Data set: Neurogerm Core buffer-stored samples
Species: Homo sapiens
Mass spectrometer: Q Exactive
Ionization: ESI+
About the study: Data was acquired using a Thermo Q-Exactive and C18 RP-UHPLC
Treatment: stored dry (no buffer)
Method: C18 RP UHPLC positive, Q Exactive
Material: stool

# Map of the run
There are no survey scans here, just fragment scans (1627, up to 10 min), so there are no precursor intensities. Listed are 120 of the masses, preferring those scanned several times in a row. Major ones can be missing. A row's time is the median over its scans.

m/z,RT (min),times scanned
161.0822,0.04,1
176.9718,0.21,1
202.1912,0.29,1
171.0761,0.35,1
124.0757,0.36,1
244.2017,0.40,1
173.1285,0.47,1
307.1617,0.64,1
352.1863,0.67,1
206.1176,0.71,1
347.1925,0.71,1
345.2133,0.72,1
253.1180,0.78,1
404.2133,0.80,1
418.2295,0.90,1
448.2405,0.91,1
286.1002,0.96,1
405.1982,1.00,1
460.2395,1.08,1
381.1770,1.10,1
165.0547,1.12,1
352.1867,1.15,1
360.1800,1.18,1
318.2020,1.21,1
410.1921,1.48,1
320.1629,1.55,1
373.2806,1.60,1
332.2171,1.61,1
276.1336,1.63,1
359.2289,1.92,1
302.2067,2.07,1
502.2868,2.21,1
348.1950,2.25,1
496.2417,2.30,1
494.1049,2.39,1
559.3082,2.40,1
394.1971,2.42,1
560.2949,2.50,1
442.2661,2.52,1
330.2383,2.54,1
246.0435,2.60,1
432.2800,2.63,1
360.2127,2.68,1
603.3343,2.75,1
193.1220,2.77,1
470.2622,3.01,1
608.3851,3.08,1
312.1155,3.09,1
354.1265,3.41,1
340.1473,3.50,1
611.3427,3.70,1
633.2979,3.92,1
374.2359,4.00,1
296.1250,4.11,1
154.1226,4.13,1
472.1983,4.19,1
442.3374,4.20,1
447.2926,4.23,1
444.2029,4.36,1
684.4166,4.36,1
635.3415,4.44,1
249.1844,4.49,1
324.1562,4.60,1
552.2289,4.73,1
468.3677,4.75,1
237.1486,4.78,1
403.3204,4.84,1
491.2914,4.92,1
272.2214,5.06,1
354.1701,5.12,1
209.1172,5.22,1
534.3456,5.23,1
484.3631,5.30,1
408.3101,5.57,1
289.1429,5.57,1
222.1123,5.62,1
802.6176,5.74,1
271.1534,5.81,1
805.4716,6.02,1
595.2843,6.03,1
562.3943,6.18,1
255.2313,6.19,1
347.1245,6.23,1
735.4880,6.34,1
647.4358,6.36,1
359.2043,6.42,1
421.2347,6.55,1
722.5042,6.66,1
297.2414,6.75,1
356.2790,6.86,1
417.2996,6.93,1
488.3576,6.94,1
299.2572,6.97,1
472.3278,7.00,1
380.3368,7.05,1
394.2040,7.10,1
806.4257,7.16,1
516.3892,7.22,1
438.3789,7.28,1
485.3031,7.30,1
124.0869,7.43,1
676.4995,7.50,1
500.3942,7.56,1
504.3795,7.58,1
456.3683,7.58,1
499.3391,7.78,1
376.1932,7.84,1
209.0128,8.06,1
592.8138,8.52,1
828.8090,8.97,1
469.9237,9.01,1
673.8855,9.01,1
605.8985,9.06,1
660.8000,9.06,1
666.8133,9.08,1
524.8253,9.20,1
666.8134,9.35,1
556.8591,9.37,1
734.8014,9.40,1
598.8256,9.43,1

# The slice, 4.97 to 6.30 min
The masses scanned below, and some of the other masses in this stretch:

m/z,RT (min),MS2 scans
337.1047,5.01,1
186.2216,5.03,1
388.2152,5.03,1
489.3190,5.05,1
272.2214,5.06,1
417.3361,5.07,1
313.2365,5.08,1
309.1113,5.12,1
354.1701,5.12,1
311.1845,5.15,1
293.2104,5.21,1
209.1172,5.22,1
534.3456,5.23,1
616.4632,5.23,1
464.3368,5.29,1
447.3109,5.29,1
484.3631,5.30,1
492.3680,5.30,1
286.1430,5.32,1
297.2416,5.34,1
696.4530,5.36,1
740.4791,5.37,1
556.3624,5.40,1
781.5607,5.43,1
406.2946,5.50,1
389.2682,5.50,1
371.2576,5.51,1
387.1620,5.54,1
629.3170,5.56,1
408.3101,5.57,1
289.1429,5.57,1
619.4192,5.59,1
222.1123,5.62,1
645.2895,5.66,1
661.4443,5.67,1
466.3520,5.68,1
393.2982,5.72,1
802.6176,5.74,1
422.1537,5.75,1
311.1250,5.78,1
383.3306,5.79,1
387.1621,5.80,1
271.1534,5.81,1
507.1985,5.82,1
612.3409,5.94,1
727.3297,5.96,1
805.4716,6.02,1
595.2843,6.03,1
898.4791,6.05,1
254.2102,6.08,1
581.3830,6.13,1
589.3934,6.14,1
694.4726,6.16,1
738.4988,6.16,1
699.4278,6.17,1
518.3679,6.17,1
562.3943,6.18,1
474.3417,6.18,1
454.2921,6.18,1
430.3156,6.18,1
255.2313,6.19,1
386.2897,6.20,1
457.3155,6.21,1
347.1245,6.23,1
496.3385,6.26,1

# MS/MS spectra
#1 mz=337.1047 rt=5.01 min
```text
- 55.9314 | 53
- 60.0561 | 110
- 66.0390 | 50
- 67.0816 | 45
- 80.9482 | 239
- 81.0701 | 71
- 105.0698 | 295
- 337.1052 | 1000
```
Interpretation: By mass alone: 105.0698 C8H9+, 81.0701 C6H9+. Formula: undetermined. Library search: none.

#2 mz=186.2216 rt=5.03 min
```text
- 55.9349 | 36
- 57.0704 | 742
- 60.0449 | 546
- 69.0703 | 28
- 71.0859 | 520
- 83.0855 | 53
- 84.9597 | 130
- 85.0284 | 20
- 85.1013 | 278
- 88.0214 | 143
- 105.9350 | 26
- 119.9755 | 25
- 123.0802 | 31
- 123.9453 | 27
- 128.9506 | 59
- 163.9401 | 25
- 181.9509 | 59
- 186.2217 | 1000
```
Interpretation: Tentative composition C12H28N+. The call may need more than this one scan. Estimated probability 0.77.
Assigned peaks:
m/z 57.0704 C4H9+ (loss of C8H19N)
m/z 71.0859 C5H11+ (loss of C7H17N)
m/z 83.0855 C6H11+
m/z 85.1013 C6H13+ (loss of C6H15N)
m/z 186.2217 precursor

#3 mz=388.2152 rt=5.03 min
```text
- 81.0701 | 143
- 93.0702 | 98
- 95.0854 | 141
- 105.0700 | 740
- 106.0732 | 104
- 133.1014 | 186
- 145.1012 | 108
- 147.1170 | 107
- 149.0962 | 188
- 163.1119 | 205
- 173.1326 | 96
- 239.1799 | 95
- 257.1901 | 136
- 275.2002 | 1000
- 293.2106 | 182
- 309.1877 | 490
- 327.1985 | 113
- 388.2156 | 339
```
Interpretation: Tentative composition C19H34NO5S+. This ion alone may not settle the call. Estimated probability 0.57.
Assigned peaks:
m/z 81.0701 C6H9+
m/z 93.0702 C7H9+
m/z 95.0854 C7H11+
m/z 105.0700 C8H9+
m/z 133.1014 C10H13+
m/z 145.1012 C11H13+
m/z 147.1170 C11H15+
m/z 149.0962 C10H13O+
m/z 163.1119 C11H15O+
m/z 173.1326 C13H17+
m/z 239.1799 C18H23+
m/z 257.1901 C18H25O+
m/z 275.2002 C18H27O2+
m/z 293.2106 C18H29O3+ (loss of CH5NO2S)
m/z 309.1877 C18H29O2S+ (loss of CH5NO3)
m/z 327.1985 C18H31O3S+ (loss of CH3NO2)
m/z 388.2156 precursor

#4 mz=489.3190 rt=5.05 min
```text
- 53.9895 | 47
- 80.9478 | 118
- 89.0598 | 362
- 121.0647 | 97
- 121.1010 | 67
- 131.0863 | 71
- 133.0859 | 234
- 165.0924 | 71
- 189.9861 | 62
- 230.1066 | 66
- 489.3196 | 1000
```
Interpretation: By mass alone: 133.0859 C6H13O3+, 121.1010 C9H13+, 121.0647 C8H9O+, 89.0598 C4H9O2+. Formula: undetermined. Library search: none.

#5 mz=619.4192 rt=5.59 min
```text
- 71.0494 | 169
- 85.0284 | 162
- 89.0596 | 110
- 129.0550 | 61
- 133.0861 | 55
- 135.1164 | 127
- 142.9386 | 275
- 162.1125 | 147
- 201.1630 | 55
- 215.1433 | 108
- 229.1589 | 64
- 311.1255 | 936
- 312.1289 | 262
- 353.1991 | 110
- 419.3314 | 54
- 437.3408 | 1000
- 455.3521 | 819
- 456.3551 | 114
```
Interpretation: Tentatively Prosapogenin D, CC1OC(OC2CCC3(C)C(CCC4(C)C3C=CC3=C5CC(C)(C)CCC5(CO)C(O)CC34C)C2(C)CO)C(O)C(O)C1O or a related isomer (C36H58O8, [M+H]+). Estimated probability 0.56.
Assigned peaks:
m/z 71.0494 C4H7O+
m/z 85.0284 C4H5O2+
m/z 129.0550 C6H9O3+
m/z 135.1164 C10H15+
m/z 201.1630 C15H21+
m/z 215.1433 C15H19O+
m/z 229.1589 C16H21O+
m/z 437.3408 C30H45O2+ (loss of C6H14O6)
m/z 455.3521 C30H47O3+ (loss of C6H12O5)
Possible structures for C36H58O8 [M+H]+ (probability):
Prosapogenin D, CC1OC(OC2CCC3(C)C(CCC4(C)C3C=CC3=C5CC(C)(C)CCC5(CO)C(O)CC34C)C2(C)CO)C(O)C(O)C1O: 0.45
CC1OC(OC2CCC3(C)C(CCC4(C)C3CC(O)C35OC(=O)C6(CCC(C)(C)CC63)CCC45C)C2(C)C)C(O)C(O)C1O: 0.09
something else: 0.46

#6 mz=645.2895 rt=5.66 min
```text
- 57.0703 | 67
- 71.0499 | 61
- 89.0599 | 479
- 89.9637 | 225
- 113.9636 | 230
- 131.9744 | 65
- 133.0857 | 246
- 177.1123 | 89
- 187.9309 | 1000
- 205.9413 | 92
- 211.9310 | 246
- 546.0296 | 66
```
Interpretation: By mass alone: 133.0857 C6H13O3+, 89.0599 C4H9O2+, 57.0703 C4H9+. Formula: undetermined. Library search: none.

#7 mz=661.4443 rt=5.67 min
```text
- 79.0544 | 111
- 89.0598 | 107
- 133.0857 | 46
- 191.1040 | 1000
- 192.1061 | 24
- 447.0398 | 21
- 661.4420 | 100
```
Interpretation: By mass alone: 89.0598 C4H9O2+, 79.0544 C6H7+. Formula: undetermined. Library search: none.

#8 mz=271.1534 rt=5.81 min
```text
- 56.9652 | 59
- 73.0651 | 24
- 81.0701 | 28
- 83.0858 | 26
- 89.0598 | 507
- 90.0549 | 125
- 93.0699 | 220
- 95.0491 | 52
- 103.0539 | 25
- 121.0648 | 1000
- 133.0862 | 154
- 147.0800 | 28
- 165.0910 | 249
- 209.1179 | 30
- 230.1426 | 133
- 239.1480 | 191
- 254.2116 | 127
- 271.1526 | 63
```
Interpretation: [M+H]+ of C14H22O5, probably 2-[2-[2-(2-phenoxyethoxy)ethoxy]ethoxy]ethanol, OCCOCCOCCOCCOc1ccccc1. Estimated probability 0.75.
Assigned peaks:
m/z 89.0598 C4H9O2+ (piece *CCOCCO)
m/z 93.0699 C7H9+ (loss of C7H14O5)
m/z 95.0491 C6H7O+ (piece *Oc1ccccc1)
m/z 121.0648 C8H9O+ (piece *CCOc1ccccc1)
m/z 133.0862 C6H13O3+ (piece *CCOCCOCCO)
m/z 165.0910 C10H13O2+ (piece *CCOCCOc1ccccc1)
m/z 271.1526 precursor
Possible structures for C14H22O5 [M+H]+ (probability):
2-[2-[2-(2-phenoxyethoxy)ethoxy]ethoxy]ethanol, OCCOCCOCCOCCOc1ccccc1: 0.75
something else: 0.25

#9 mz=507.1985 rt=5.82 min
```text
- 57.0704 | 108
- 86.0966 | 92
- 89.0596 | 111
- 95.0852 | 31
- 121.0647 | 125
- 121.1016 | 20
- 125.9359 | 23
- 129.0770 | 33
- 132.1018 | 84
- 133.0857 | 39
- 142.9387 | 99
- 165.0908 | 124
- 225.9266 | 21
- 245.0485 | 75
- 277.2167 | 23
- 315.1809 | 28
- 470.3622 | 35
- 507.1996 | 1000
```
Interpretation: By mass alone: 133.0857 C6H13O3+, 132.1018 C6H14NO2+, 121.1016 C9H13+, 121.0647 C8H9O+, 95.0852 C7H11+, 89.0596 C4H9O2+, 86.0966 C5H12N+, 57.0704 C4H9+. Formula: undetermined. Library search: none.

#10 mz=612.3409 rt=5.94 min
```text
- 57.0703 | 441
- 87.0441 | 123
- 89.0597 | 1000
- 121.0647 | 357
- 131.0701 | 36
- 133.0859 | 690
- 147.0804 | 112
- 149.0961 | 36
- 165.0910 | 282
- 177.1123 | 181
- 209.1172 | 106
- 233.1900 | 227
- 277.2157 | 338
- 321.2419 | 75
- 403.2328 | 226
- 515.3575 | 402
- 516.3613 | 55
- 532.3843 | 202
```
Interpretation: Composition C28H54NO11S+; not identified further. Estimated probability 0.97.
Assigned peaks:
m/z 57.0703 C4H9+
m/z 87.0441 C4H7O2+
m/z 89.0597 C4H9O2+
m/z 121.0647 C8H9O+
m/z 133.0859 C6H13O3+
m/z 147.0804 C10H11O+
m/z 165.0910 C10H13O2+
m/z 177.1123 C8H17O4+
m/z 209.1172 C12H17O3+
m/z 233.1900 C16H25O+
m/z 277.2157 C18H29O2+
m/z 321.2419 C20H33O3+
m/z 403.2328 C20H35O8+
m/z 515.3575 C28H51O8+ (loss of H3NO3S)
m/z 532.3843 C28H54NO8+ (loss of SO3)

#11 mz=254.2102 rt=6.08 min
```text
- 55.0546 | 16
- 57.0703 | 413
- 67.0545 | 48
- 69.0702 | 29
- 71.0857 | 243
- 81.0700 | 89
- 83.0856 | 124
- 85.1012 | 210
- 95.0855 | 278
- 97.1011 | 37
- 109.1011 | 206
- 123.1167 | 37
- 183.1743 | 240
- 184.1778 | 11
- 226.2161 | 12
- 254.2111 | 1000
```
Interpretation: Composition C15H28NO2+; not identified further. Estimated probability 1.00.
Assigned peaks:
m/z 57.0703 C4H9+ (loss of C11H19NO2)
m/z 67.0545 C5H7+ (loss of C10H21NO2)
m/z 69.0702 C5H9+ (loss of C10H19NO2)
m/z 71.0857 C5H11+ (loss of C10H17NO2)
m/z 81.0700 C6H9+ (loss of C9H19NO2)
m/z 83.0856 C6H11+ (loss of C9H17NO2)
m/z 85.1012 C6H13+ (loss of C9H15NO2)
m/z 95.0855 C7H11+ (loss of C8H17NO2)
m/z 97.1011 C7H13+ (loss of C8H15NO2)
m/z 109.1011 C8H13+ (loss of C7H15NO2)
m/z 123.1167 C9H15+ (loss of C6H13NO2)
m/z 183.1743 C12H23O+ (loss of C3H5NO)
m/z 254.2111 precursor

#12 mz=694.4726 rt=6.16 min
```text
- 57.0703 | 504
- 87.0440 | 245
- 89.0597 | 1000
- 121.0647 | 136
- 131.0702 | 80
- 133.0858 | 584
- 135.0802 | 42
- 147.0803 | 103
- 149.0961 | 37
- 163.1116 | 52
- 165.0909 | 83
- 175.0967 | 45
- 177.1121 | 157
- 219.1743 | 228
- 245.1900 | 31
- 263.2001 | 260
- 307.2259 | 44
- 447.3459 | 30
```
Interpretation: C35H68NO12+; most likely C35H64O12 as [M+NH4]+. No structure assigned. Estimated probability 0.97.
Assigned peaks:
m/z 57.0703 C4H9+
m/z 87.0440 C4H7O2+
m/z 89.0597 C4H9O2+
m/z 121.0647 C8H9O+
m/z 131.0702 C6H11O3+
m/z 133.0858 C6H13O3+
m/z 135.0802 C9H11O+
m/z 147.0803 C10H11O+
m/z 163.1116 C11H15O+
m/z 165.0909 C10H13O2+
m/z 175.0967 C8H15O4+
m/z 177.1121 C8H17O4+
m/z 219.1743 C15H23O+
m/z 263.2001 C17H27O2+
m/z 307.2259 C19H31O3+

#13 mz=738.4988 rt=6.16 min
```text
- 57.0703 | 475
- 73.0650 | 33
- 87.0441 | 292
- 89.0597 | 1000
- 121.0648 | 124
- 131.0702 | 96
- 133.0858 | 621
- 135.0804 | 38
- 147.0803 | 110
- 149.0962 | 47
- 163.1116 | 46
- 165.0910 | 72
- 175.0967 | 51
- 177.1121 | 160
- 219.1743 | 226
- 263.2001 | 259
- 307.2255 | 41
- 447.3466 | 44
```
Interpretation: C37H72NO13+; most likely C37H68O13 as [M+NH4]+. No structure assigned. Estimated probability 0.96.
Assigned peaks:
m/z 57.0703 C4H9+
m/z 87.0441 C4H7O2+
m/z 89.0597 C4H9O2+
m/z 121.0648 C8H9O+
m/z 131.0702 C6H11O3+
m/z 133.0858 C6H13O3+
m/z 147.0803 C10H11O+
m/z 149.0962 C10H13O+
m/z 163.1116 C11H15O+
m/z 165.0910 C10H13O2+
m/z 175.0967 C8H15O4+
m/z 177.1121 C8H17O4+
m/z 219.1743 C15H23O+
m/z 263.2001 C17H27O2+
m/z 307.2255 C19H31O3+

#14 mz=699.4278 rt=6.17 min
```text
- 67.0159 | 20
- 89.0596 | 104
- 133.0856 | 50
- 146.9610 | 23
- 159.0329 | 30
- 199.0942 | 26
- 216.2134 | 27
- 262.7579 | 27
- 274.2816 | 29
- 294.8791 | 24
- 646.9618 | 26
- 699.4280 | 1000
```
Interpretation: Elutes with scan 12, and the two masses fit one molecule, C35H64O12, as [M+NH4]+ there and [M+Na]+ here. So this ion is probably C35H64NaO12+.
Assigned peaks:
m/z 67.0159 C2H4NaO+
m/z 89.0596 C4H9O2+
m/z 133.0856 C6H13O3+
m/z 199.0942 C8H16NaO4+
m/z 699.4280 precursor

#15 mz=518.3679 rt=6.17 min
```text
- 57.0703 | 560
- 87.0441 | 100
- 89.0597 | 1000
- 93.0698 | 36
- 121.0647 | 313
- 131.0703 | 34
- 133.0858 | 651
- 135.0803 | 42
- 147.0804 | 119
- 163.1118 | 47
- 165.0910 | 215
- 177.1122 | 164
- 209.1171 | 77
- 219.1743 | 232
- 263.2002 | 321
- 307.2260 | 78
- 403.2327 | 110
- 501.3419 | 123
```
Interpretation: C27H52NO8+; most likely C27H48O8 as [M+NH4]+. No structure assigned. Estimated probability 0.95.
Assigned peaks:
m/z 57.0703 C4H9+
m/z 87.0441 C4H7O2+
m/z 121.0647 C8H9O+
m/z 135.0803 C9H11O+
m/z 147.0804 C10H11O+
m/z 163.1118 C11H15O+
m/z 165.0910 C10H13O2+
m/z 209.1171 C12H17O3+
m/z 219.1743 C15H23O+
m/z 263.2002 C17H27O2+
m/z 403.2327 C20H35O8+ (loss of C7H17N)
m/z 501.3419 C27H49O8+ (loss of NH3)

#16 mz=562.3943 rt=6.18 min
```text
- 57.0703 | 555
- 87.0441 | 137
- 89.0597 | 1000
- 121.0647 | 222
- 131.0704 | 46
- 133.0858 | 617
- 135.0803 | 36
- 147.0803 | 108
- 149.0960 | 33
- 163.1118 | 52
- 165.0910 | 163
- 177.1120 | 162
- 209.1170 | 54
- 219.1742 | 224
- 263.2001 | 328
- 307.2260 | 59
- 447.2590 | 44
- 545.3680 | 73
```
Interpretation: C29H56NO9+; most likely C29H52O9 as [M+NH4]+. No structure assigned. Estimated probability 0.95.
Assigned peaks:
m/z 57.0703 C4H9+
m/z 87.0441 C4H7O2+
m/z 89.0597 C4H9O2+
m/z 121.0647 C8H9O+
m/z 131.0704 C6H11O3+
m/z 133.0858 C6H13O3+
m/z 147.0803 C10H11O+
m/z 163.1118 C11H15O+
m/z 165.0910 C10H13O2+
m/z 177.1120 C8H17O4+
m/z 209.1170 C12H17O3+
m/z 219.1742 C15H23O+
m/z 263.2001 C17H27O2+
m/z 307.2260 C19H31O3+
m/z 447.2590 C22H39O9+ (loss of C7H17N)
m/z 545.3680 C29H53O9+ (loss of NH3)

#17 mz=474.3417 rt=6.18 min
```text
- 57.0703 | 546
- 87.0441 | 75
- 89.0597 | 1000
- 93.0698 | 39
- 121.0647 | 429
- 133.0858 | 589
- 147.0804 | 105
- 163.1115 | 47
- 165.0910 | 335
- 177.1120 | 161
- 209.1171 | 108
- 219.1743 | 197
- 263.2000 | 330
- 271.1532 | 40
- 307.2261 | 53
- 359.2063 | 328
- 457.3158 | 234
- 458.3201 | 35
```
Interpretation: C25H48NO7+; most likely C25H44O7 as [M+NH4]+. No structure assigned. Estimated probability 0.98.
Assigned peaks:
m/z 57.0703 C4H9+
m/z 87.0441 C4H7O2+
m/z 121.0647 C8H9O+
m/z 147.0804 C10H11O+
m/z 163.1115 C11H15O+
m/z 165.0910 C10H13O2+
m/z 209.1171 C12H17O3+
m/z 219.1743 C15H23O+
m/z 271.1532 C14H23O5+
m/z 359.2063 C18H31O7+ (loss of C7H17N)
m/z 457.3158 C25H45O7+ (loss of NH3)

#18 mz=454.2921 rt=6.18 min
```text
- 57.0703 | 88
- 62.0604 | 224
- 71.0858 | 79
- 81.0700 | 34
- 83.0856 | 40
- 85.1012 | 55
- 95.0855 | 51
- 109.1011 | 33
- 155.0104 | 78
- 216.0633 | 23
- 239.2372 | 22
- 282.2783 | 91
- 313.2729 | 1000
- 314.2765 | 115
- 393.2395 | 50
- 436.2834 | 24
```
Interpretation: Fragments are those of a lysophosphatidylethanolamine. Mass fits LPE 16:0, C21H44NO7P, as [M+H]+. Branching and the place of the chain on the backbone are not determined.
Assigned peaks:
m/z 57.0703 C4H9+
m/z 62.0604 C2H8NO+
m/z 71.0858 C5H11+
m/z 85.1012 C6H13+
m/z 95.0855 C7H11+
m/z 155.0104 C3H8O5P+
m/z 282.2783 C18H36NO+ (loss of C3H9O6P)
m/z 313.2729 C19H37O3+ (loss of C2H8NO4P)
m/z 393.2395 C19H38O6P+ (loss of C2H7NO)

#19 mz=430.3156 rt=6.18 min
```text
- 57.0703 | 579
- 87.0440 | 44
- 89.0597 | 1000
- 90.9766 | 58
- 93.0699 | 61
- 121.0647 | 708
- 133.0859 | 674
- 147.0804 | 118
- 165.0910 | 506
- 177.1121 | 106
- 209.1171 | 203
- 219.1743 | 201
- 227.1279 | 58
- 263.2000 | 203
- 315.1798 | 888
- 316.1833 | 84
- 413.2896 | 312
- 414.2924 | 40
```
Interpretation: C23H44NO6+; most likely C23H40O6 as [M+NH4]+. No structure assigned. Estimated probability 0.98.
Assigned peaks:
m/z 57.0703 C4H9+
m/z 87.0440 C4H7O2+
m/z 93.0699 C7H9+
m/z 121.0647 C8H9O+
m/z 147.0804 C10H11O+
m/z 165.0910 C10H13O2+
m/z 209.1171 C12H17O3+
m/z 219.1743 C15H23O+
m/z 227.1279 C12H19O4+
m/z 315.1798 C16H27O6+ (loss of C7H17N)
m/z 413.2896 C23H41O6+ (loss of NH3)

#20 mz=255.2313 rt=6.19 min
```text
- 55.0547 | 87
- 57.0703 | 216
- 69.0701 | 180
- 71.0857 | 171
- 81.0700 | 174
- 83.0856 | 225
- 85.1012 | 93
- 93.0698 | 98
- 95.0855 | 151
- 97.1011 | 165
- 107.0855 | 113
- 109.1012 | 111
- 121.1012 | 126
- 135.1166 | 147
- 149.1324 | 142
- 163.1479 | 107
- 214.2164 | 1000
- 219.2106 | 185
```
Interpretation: Composition C16H31O2+; not identified further. Estimated probability 1.00.
Assigned peaks:
m/z 55.0547 C4H7+
m/z 57.0703 C4H9+ (loss of C12H22O2)
m/z 69.0701 C5H9+ (loss of C11H22O2)
m/z 71.0857 C5H11+ (loss of C11H20O2)
m/z 81.0700 C6H9+ (loss of C10H22O2)
m/z 83.0856 C6H11+ (loss of C10H20O2)
m/z 85.1012 C6H13+ (loss of C10H18O2)
m/z 93.0698 C7H9+
m/z 95.0855 C7H11+ (loss of C9H20O2)
m/z 97.1011 C7H13+ (loss of C9H18O2)
m/z 107.0855 C8H11+
m/z 109.1012 C8H13+ (loss of C8H18O2)
m/z 121.1012 C9H13+
m/z 135.1166 C10H15+
m/z 219.2106 C16H27+ (loss of 2 H2O)

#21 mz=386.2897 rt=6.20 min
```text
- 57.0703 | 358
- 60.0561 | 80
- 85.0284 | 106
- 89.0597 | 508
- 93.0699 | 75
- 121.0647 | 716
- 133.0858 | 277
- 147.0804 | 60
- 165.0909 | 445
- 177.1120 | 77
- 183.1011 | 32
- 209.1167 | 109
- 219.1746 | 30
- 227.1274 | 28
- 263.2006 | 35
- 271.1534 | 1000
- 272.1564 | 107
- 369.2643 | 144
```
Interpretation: Composition C21H40NO5+; not identified further. Estimated probability 1.00.
Assigned peaks:
m/z 57.0703 C4H9+
m/z 85.0284 C4H5O2+
m/z 93.0699 C7H9+
m/z 121.0647 C8H9O+
m/z 147.0804 C10H11O+
m/z 165.0909 C10H13O2+
m/z 209.1167 C12H17O3+
m/z 271.1534 C14H23O5+ (loss of C7H17N)
m/z 369.2643 C21H37O5+ (loss of NH3)

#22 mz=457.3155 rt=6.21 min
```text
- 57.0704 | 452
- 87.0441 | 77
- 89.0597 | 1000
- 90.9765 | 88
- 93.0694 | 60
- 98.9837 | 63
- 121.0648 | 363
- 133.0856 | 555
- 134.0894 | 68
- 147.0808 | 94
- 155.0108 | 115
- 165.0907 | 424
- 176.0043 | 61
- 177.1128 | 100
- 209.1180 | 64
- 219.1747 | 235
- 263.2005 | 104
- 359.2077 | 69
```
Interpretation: Appears at about the same time as scan 17, and together they fit one molecule, C25H44O7, as [M+NH4]+ there and [M+H]+ here. That would make the ion C25H45O7+.
Assigned peaks:
m/z 57.0704 C4H9+
m/z 87.0441 C4H7O2+
m/z 93.0694 C7H9+
m/z 121.0648 C8H9O+
m/z 147.0808 C10H11O+
m/z 165.0907 C10H13O2+
m/z 209.1180 C12H17O3+
m/z 219.1747 C15H23O+
m/z 263.2005 C17H27O2+ (loss of C8H18O5)
m/z 359.2077 C18H31O7+ (loss of C7H14)

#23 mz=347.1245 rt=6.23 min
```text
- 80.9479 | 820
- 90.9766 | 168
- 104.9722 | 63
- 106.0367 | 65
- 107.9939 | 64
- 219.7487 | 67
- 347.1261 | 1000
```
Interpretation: Composition C20H20NaO4+; not identified further. This ion alone may not settle the call.

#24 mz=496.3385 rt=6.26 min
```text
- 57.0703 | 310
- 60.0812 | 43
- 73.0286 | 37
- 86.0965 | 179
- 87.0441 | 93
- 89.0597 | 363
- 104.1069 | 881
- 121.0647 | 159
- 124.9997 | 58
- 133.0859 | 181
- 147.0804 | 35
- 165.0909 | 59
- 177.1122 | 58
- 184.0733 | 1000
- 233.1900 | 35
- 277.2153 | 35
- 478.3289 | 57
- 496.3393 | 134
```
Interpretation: Fragments are those of a lysophosphatidylcholine. Mass fits LPC 16:0, C24H50NO7P, as [M+H]+. Branching and the place of the chain on the backbone are not determined.
Assigned peaks:
m/z 57.0703 C4H9+
m/z 60.0812 C3H10N+
m/z 86.0965 C5H12N+
m/z 87.0441 C4H7O2+
m/z 104.1069 C5H14NO+
m/z 121.0647 C8H9O+
m/z 124.9997 C2H6O4P+
m/z 165.0909 C10H13O2+
m/z 184.0733 C5H15NO4P+
m/z 478.3289 C24H49NO6P+ (loss of H2O)
m/z 496.3393 precursor

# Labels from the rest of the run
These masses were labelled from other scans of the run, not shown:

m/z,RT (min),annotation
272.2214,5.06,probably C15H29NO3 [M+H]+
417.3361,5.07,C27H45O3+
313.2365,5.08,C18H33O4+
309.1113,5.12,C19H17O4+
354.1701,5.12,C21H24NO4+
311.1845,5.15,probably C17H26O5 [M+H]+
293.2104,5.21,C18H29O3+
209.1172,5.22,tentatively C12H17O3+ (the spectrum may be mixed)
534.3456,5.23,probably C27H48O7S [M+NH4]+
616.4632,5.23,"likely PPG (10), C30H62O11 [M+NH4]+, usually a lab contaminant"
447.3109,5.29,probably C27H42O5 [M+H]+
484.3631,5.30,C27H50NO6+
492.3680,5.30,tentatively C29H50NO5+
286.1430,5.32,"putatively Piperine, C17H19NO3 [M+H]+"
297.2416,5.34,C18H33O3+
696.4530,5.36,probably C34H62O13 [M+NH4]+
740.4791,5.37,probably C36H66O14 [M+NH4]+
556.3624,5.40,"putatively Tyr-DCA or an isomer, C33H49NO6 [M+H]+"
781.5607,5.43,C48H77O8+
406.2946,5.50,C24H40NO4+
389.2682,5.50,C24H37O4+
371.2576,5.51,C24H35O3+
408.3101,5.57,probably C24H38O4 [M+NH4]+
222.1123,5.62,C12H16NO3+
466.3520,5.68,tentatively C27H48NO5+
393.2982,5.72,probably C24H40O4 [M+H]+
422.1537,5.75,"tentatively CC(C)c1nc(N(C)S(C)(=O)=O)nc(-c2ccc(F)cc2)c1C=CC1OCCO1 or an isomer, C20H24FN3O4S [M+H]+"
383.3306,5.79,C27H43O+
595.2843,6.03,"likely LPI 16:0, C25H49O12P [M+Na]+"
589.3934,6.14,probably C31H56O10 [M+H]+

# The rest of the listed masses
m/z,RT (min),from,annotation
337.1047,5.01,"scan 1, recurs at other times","unlabelled (perhaps background, or a peak's tail)"
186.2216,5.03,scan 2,tentatively C12H28N+
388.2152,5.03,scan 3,tentatively C19H34NO5S+
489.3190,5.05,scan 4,unlabelled
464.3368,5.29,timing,probably [M+NH4]+ of the molecule that gives 447.3109 (C27H42O5)
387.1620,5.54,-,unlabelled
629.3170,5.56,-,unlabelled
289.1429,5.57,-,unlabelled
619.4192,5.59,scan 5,"tentatively Prosapogenin D or an isomer, C36H58O8 [M+H]+"
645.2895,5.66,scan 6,unlabelled
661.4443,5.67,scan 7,unlabelled
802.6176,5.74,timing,probably [2M+NH4]+ of the molecule that gives 393.2982 (C24H40O4)
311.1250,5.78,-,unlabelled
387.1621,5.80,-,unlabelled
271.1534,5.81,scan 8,"likely 2-[2-[2-(2-phenoxyethoxy)ethoxy]ethoxy]ethanol, C14H22O5 [M+H]+, usually a lab contaminant"
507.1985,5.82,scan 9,unlabelled
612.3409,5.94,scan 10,C28H54NO11S+
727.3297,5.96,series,"probably an ethoxylated polymer, in a series with steps of C2H4O"
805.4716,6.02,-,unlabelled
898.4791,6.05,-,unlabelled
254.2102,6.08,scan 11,C15H28NO2+
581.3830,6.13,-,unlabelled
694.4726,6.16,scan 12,"probably C35H64O12 [M+NH4]+, in a PEG-type series, so probably a contaminant"
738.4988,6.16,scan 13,"probably C37H68O13 [M+NH4]+, in a PEG-type series, so probably a contaminant"
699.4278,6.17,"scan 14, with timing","probably [M+Na]+ of the molecule that gives 694.4726 (C35H64O12), in a PEG-type series, so probably a contaminant"
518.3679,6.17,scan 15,"probably C27H48O8 [M+NH4]+, in a PEG-type series, so probably a contaminant"
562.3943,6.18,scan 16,"probably C29H52O9 [M+NH4]+, in a PEG-type series, so probably a contaminant"
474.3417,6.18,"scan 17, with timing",probably [M+NH4]+ of the molecule that gives 457.3155 (C25H44O7)
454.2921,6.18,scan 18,"LPE 16:0, C21H44NO7P [M+H]+"
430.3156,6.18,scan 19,"probably C23H40O6 [M+NH4]+, in a PEG-type series, so probably a contaminant"
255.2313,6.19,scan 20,C16H31O2+
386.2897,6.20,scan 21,"C21H40NO5+, in a PEG-type series, so probably a contaminant"
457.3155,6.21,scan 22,probably C25H44O7 [M+H]+
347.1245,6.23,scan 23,probably C20H20NaO4+
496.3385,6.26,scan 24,"LPC 16:0, C24H50NO7P [M+H]+"

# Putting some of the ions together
- At 5.29 min, 2 masses probably come from one molecule, C27H42O5: 447.3109 [M+H]+ and 464.3368 [M+NH4]+.
- At 5.72 min, 2 masses probably come from one molecule, C24H40O4: 393.2982 [M+H]+ and 802.6176 [2M+NH4]+.
- At 6.16 min, 2 masses probably come from one molecule, C35H64O12, in a PEG-type series, so probably a contaminant: 694.4726 [M+NH4]+ and 699.4278 [M+Na]+.
- At 6.21 min, 2 masses probably come from one molecule, C25H44O7: 457.3155 [M+H]+ and 474.3417 [M+NH4]+.